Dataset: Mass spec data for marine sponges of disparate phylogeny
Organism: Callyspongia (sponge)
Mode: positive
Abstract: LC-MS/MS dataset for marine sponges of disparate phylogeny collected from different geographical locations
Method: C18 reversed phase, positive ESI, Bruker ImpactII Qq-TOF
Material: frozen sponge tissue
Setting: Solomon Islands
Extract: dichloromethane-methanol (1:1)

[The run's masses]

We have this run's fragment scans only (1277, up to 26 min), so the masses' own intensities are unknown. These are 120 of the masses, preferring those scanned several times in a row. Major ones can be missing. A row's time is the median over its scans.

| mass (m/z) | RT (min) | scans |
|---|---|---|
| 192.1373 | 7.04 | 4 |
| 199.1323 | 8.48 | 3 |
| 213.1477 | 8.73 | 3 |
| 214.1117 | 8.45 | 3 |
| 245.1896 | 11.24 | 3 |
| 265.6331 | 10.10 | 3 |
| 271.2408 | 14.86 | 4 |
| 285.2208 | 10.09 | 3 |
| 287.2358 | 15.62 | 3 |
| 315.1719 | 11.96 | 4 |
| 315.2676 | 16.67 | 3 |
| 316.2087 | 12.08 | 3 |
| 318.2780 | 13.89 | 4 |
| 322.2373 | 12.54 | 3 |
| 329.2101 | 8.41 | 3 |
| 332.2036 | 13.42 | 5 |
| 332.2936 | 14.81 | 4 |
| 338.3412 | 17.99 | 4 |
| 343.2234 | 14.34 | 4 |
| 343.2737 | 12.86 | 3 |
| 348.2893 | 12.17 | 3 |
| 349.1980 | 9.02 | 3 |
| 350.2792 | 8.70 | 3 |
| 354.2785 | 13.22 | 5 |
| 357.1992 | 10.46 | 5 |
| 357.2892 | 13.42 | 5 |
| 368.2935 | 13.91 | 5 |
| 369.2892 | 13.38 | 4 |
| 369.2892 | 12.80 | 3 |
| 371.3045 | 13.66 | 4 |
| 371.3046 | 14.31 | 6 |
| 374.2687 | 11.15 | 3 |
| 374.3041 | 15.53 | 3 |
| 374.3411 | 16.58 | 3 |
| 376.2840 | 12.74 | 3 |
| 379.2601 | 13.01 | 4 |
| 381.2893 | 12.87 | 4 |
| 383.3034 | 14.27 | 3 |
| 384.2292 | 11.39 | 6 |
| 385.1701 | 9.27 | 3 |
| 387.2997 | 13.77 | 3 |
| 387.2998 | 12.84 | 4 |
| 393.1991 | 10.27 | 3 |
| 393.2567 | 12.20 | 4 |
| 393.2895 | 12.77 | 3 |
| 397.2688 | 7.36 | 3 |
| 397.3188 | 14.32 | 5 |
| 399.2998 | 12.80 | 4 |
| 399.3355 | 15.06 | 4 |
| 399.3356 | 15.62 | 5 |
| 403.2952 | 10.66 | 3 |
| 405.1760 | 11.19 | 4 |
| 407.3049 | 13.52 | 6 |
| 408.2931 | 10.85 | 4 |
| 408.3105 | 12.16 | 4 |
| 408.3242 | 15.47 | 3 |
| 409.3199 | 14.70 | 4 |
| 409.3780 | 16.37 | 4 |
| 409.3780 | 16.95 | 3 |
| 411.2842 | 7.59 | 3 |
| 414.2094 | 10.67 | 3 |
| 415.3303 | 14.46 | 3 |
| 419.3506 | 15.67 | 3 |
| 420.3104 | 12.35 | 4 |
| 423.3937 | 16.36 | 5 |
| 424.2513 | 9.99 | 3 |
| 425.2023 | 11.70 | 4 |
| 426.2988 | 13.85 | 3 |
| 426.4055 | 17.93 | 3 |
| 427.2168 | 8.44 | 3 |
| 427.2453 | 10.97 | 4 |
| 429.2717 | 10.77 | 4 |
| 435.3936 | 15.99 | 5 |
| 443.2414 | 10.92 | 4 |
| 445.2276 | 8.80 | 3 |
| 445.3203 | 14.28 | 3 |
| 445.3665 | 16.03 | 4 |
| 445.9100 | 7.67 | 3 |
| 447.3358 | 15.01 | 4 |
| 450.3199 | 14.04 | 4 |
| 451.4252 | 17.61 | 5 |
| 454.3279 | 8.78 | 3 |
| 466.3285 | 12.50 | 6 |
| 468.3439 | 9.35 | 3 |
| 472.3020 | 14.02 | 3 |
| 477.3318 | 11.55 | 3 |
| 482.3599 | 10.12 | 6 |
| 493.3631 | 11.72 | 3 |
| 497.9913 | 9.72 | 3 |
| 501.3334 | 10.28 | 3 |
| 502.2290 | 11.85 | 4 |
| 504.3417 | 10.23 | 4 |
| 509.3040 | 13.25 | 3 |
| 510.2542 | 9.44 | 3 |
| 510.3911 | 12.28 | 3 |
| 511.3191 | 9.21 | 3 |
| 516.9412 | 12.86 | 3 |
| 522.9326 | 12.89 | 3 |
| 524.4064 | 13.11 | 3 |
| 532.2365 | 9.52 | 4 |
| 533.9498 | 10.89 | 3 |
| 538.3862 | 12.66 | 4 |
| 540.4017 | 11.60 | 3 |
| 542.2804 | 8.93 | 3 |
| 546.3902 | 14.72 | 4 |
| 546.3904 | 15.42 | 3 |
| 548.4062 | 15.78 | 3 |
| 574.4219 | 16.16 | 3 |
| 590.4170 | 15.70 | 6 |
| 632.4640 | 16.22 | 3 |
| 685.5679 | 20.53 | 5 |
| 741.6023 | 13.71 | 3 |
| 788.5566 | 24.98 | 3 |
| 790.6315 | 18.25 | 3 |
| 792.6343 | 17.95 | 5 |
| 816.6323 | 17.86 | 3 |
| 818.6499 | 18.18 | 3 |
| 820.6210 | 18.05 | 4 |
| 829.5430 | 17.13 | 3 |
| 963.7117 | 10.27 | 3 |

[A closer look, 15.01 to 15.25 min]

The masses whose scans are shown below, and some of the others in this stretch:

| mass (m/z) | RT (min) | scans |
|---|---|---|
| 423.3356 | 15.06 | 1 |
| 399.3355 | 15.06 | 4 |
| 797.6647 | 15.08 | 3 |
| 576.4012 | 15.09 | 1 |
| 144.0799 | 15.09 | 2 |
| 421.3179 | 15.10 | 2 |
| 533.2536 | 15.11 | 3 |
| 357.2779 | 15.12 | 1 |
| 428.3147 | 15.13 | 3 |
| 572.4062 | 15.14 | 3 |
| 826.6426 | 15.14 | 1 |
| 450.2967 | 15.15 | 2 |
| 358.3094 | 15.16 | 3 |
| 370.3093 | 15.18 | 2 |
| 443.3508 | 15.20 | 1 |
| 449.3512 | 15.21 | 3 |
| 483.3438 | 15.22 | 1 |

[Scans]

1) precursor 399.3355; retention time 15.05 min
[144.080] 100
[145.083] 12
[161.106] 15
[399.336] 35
Neutral formula C26H42N2O ([M+H]+); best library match N-Palmitoyltryptamine, SMILES CCCCCCCCCCCCCCCC(=O)NCCc1c[nH]c2ccccc12. Branching and double-bond position are not determined by this spectrum. Class: Indoles and derivatives.
Peak formulas, by exact mass: 399.336 C26H43N2O+ precursor; 161.106 C10H13N2+; 144.080 C10H10N+

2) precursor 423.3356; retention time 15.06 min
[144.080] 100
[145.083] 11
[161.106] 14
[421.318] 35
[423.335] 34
Tentatively the lipid FA 18:2 amide of tryptamine (C28H42N2O, [M+H]+). (p = 0.55).
Peak formulas, by exact mass: 423.335 C28H43N2O+ precursor; 161.106 C10H13N2+; 144.080 C10H10N+

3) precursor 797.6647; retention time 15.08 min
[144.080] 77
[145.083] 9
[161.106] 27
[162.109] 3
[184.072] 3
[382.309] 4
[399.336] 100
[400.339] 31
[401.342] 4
Elutes with scan 1, and together they fit one molecule, C26H42N2O, as [M+H]+ there and [2M+H]+ here. The ion is then C52H85N4O2+.
Peak formulas, by exact mass: 399.336 C26H43N2O+; 382.309 C26H40NO+; 161.106 C10H13N2+; 144.080 C10H10N+

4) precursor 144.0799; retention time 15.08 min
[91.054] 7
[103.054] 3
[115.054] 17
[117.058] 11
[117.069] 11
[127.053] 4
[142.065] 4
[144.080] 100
Composition C10H10N+; not identified further. (p = 1.00).
Peak formulas, by exact mass: 144.080 C10H10N+ precursor; 127.053 C10H7+ (NH3 lost); 117.069 C9H9+ (HCN lost); 117.058 C8H7N+•; 115.054 C9H7+ (CH3N lost); 103.054 C8H7+ (C2H3N lost); 91.054 C7H7+ (C3H3N lost)

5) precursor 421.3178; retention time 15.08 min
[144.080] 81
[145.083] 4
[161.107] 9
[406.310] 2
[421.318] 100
Elutes with scan 1, and the two masses fit one molecule, C26H42N2O, as [M+H]+ there and [M+Na]+ here. Going by this scan only: Ion C28H41N2O+, likely [M+H]+ of C28H40N2O; structure open. (p = 0.88). Class: Indoles and derivatives.
Peak formulas, by exact mass: 421.318 C28H41N2O+ precursor; 161.107 C10H13N2+; 144.080 C10H10N+

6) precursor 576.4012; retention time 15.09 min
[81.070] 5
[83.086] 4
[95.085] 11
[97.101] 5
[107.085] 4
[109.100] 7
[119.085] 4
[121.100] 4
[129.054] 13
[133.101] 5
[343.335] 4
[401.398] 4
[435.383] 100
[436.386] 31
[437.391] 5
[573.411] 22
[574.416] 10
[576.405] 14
Composition C30H59NO7P+; not identified further. (p = 0.97). Class: Glycerophospholipids.
Peak formulas, by exact mass: 576.405 C30H59NO7P+ precursor; 435.383 C28H51O3+ (C2H8NO4P lost); 401.398 C25H53O3+ (C5H6NO4P lost); 343.335 C25H43+; 133.101 C10H13+; 129.054 C6H9O3+; 119.085 C9H11+; 109.100 C8H13+; 97.101 C7H13+; 95.085 C7H11+; 81.070 C6H9+

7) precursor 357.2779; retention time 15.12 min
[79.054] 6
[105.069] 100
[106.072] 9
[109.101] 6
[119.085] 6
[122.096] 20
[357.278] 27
Best ion formula, uncertain: C24H37O2+. Possibly formed in the source. (p = 0.69).
Peak formulas, by exact mass: 357.278 C24H37O2+ precursor; 119.085 C9H11+; 109.101 C8H13+; 105.069 C8H9+; 79.054 C6H7+

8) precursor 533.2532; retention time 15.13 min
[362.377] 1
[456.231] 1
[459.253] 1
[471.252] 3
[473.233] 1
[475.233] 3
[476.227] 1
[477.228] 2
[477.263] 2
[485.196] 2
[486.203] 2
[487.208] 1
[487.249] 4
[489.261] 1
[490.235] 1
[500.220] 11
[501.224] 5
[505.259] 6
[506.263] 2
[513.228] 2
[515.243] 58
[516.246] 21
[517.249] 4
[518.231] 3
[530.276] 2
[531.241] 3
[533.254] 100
Best ion formula, uncertain: C33H33N4O3+. (p = 0.60).
Peak formulas, by exact mass: 533.254 C33H33N4O3+ precursor; 515.243 C33H31N4O2+ (H2O lost); 505.259 C32H33N4O2+ (CO lost); 500.220 C32H28N4O2+•; 487.249 C32H31N4O+ (CH2O2 lost); 471.252 C32H31N4+ (CH2O3 lost)

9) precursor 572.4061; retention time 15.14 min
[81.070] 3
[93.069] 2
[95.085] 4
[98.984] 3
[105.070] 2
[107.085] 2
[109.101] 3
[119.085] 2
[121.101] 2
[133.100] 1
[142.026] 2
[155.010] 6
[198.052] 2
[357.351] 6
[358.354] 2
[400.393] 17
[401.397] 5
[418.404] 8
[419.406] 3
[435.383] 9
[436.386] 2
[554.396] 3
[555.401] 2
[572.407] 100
Tentatively the lipid LPE O-26:4 (C31H58NO6P, [M+H]+). (p = 0.68).
Peak formulas, by exact mass: 572.407 C31H59NO6P+ precursor; 555.401 C31H58NO5P+•; 554.396 C31H57NO5P+ (H2O lost); 435.383 C28H51O3+ (C3H8NO3P lost); 418.404 C28H52NO+ (C3H7O5P lost); 400.393 C28H50N+ (C3H9O6P lost); 357.351 C26H45+; 198.052 C5H13NO5P+; 155.010 C3H8O5P+; 142.026 C2H9NO4P+; 133.100 C10H13+; 121.101 C9H13+; 119.085 C9H11+; 109.101 C8H13+; 107.085 C8H11+; 105.070 C8H9+; 98.984 H4O4P+; 95.085 C7H11+; 93.069 C7H9+; 81.070 C6H9+

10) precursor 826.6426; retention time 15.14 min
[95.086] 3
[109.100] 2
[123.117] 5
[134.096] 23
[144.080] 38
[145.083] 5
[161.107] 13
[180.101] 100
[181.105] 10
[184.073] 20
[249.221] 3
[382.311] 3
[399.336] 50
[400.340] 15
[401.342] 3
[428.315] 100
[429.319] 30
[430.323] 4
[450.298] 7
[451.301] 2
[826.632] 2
By mass alone: 161.107 C10H13N2+, 144.080 C10H10N+, 134.096 C9H12N+.

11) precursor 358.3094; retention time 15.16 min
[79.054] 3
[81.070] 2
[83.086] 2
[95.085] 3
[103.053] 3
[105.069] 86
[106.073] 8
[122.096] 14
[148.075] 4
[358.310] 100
Ion C24H40NO+, likely [M+H]+ of C24H39NO; structure open. (p = 0.95).
Peak formulas, by exact mass: 358.310 C24H40NO+ precursor; 148.075 C9H10NO+; 122.096 C8H12N+; 105.069 C8H9+

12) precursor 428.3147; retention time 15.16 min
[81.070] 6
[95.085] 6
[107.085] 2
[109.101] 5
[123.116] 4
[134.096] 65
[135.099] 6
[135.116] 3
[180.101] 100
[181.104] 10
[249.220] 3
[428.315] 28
Ion C27H42NO3+, likely [M+H]+ of C27H41NO3; structure open. (p = 0.98). Class: Macrolide lactams.
Chance of each structure for C27H41NO3 [M+H]+: C=CCCCC1CC(C)CCC(C)CC(C)C(=O)N(C)C(Cc2ccccc2)C(=O)O1 0.17; none of these 0.83
Peak formulas, by exact mass: 428.315 C27H42NO3+ precursor; 180.101 C10H14NO2+; 134.096 C9H12N+; 123.116 C9H15+; 109.101 C8H13+; 95.085 C7H11+; 81.070 C6H9+

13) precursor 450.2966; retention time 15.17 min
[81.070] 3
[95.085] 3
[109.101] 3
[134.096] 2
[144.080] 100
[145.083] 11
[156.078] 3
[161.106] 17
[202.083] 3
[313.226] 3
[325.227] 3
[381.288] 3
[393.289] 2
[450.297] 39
Appears at about the same time as scan 12, and together they fit one molecule, C27H41NO3, as [M+H]+ there and [M+Na]+ here. The ion is then C27H41NNaO3+.
Peak formulas, by exact mass: 450.297 C27H41NNaO3+ precursor; 144.080 C10H10N+

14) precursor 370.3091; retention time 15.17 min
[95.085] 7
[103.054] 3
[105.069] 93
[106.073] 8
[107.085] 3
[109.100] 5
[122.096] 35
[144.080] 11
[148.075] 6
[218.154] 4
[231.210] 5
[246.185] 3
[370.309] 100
Level 3: related to FA 16:1 amide of phenethylamine, with +C (+12.0000 Da). Ion C25H40NO+, neutral C25H39NO. The scaffold is a hypothesis.
Peak formulas, by exact mass: 370.309 C25H40NO+ precursor; 246.185 C16H24NO+ (C9H16 lost); 231.210 C17H27+ (C8H13NO lost); 218.154 C14H20NO+ (C11H20 lost); 148.075 C9H10NO+; 122.096 C8H12N+; 109.100 C8H13+; 107.085 C8H11+; 105.069 C8H9+; 103.054 C8H7+; 95.085 C7H11+

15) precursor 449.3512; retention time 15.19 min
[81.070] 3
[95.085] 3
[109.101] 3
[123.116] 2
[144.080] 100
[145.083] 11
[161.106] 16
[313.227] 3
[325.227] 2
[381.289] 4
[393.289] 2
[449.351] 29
Ion C30H45N2O+, likely [M+H]+ of C30H44N2O; structure open. (p = 0.91).
Chance of each structure for C30H44N2O [M+H]+: CC(C)=CCCC(C)=CCCC(C)=CCCC(C)CC(=O)NCCc1c[nH]c2ccccc12 (in silico) 0.05; CC1=C(CCC(C)CC(=O)NCCc2c[nH]c3ccccc23)C2(C)CCCC(C)(C)C2CC1 (in silico) 0.03; none of these 0.92
Peak formulas, by exact mass: 449.351 C30H45N2O+ precursor; 161.106 C10H13N2+; 144.080 C10H10N+

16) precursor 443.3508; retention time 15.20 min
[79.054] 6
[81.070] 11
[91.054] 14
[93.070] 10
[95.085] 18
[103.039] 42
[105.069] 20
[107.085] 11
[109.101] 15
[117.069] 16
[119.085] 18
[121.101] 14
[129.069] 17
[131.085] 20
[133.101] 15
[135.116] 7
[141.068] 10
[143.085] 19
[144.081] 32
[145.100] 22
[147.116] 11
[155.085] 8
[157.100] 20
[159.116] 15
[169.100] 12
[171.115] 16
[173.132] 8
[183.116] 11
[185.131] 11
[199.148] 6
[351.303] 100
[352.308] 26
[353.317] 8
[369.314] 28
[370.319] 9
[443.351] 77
Best ion formula, uncertain: C29H47O3+. (p = 0.90).
Peak formulas, by exact mass: 443.351 C29H47O3+ precursor; 369.314 C26H41O+ (C3H6O2 lost); 353.317 C26H41+ (C3H6O3 lost); 351.303 C26H39+ (C3H8O3 lost); 199.148 C15H19+; 185.131 C14H17+; 183.116 C14H15+; 173.132 C13H17+; 171.115 C13H15+; 169.100 C13H13+; 159.116 C12H15+; 157.100 C12H13+; 155.085 C12H11+; 147.116 C11H15+; 145.100 C11H13+; 143.085 C11H11+; 141.068 C11H9+; 135.116 C10H15+; 133.101 C10H13+; 131.085 C10H11+; 129.069 C10H9+; 121.101 C9H13+; 119.085 C9H11+; 117.069 C9H9+; 109.101 C8H13+; 107.085 C8H11+; 105.069 C8H9+; 103.039 C4H7O3+; 95.085 C7H11+; 93.070 C7H9+; 91.054 C7H7+; 81.070 C6H9+; 79.054 C6H7+

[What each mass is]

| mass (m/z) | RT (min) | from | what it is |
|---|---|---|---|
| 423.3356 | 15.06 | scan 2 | tentatively FA 18:2 amide of tryptamine, C28H42N2O [M+H]+ |
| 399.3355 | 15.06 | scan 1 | putatively N-Palmitoyltryptamine or an isomer, C26H42N2O [M+H]+ |
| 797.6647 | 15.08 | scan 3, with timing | probably [2M+H]+ of the molecule that gives 399.3355 (putatively N-Palmitoyltryptamine or an isomer) |
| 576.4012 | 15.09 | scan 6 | C30H59NO7P+ |
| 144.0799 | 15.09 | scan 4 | C10H10N+ |
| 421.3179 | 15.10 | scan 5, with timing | probably C28H40N2O [M+H]+, though it may just be [M+Na]+ of the molecule that gives 399.3355 (putatively N-Palmitoyltryptamine or an isomer) |
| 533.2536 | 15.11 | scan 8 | tentatively C33H33N4O3+ |
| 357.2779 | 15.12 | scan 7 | tentatively C24H37O2+ |
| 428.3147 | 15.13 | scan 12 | probably C27H41NO3 [M+H]+ |
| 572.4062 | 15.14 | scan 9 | tentatively LPE O-26:4, C31H58NO6P [M+H]+ |
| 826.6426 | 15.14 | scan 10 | unknown |
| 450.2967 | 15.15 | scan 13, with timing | probably [M+Na]+ of the molecule that gives 428.3147 (C27H41NO3) |
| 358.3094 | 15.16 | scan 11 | probably C24H39NO [M+H]+ |
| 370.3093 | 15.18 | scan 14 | C25H40NO+ |
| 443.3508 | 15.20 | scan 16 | tentatively C29H47O3+ |
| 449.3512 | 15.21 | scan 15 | probably C30H44N2O [M+H]+ |
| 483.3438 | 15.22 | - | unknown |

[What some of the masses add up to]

- At 15.06 min, 2 masses probably come from one molecule, putatively N-Palmitoyltryptamine or an isomer (C26H42N2O): 399.3355 [M+H]+ and 797.6647 [2M+H]+.
- At 15.13 min, 2 masses probably come from one molecule, C27H41NO3: 428.3147 [M+H]+ and 450.2967 [M+Na]+.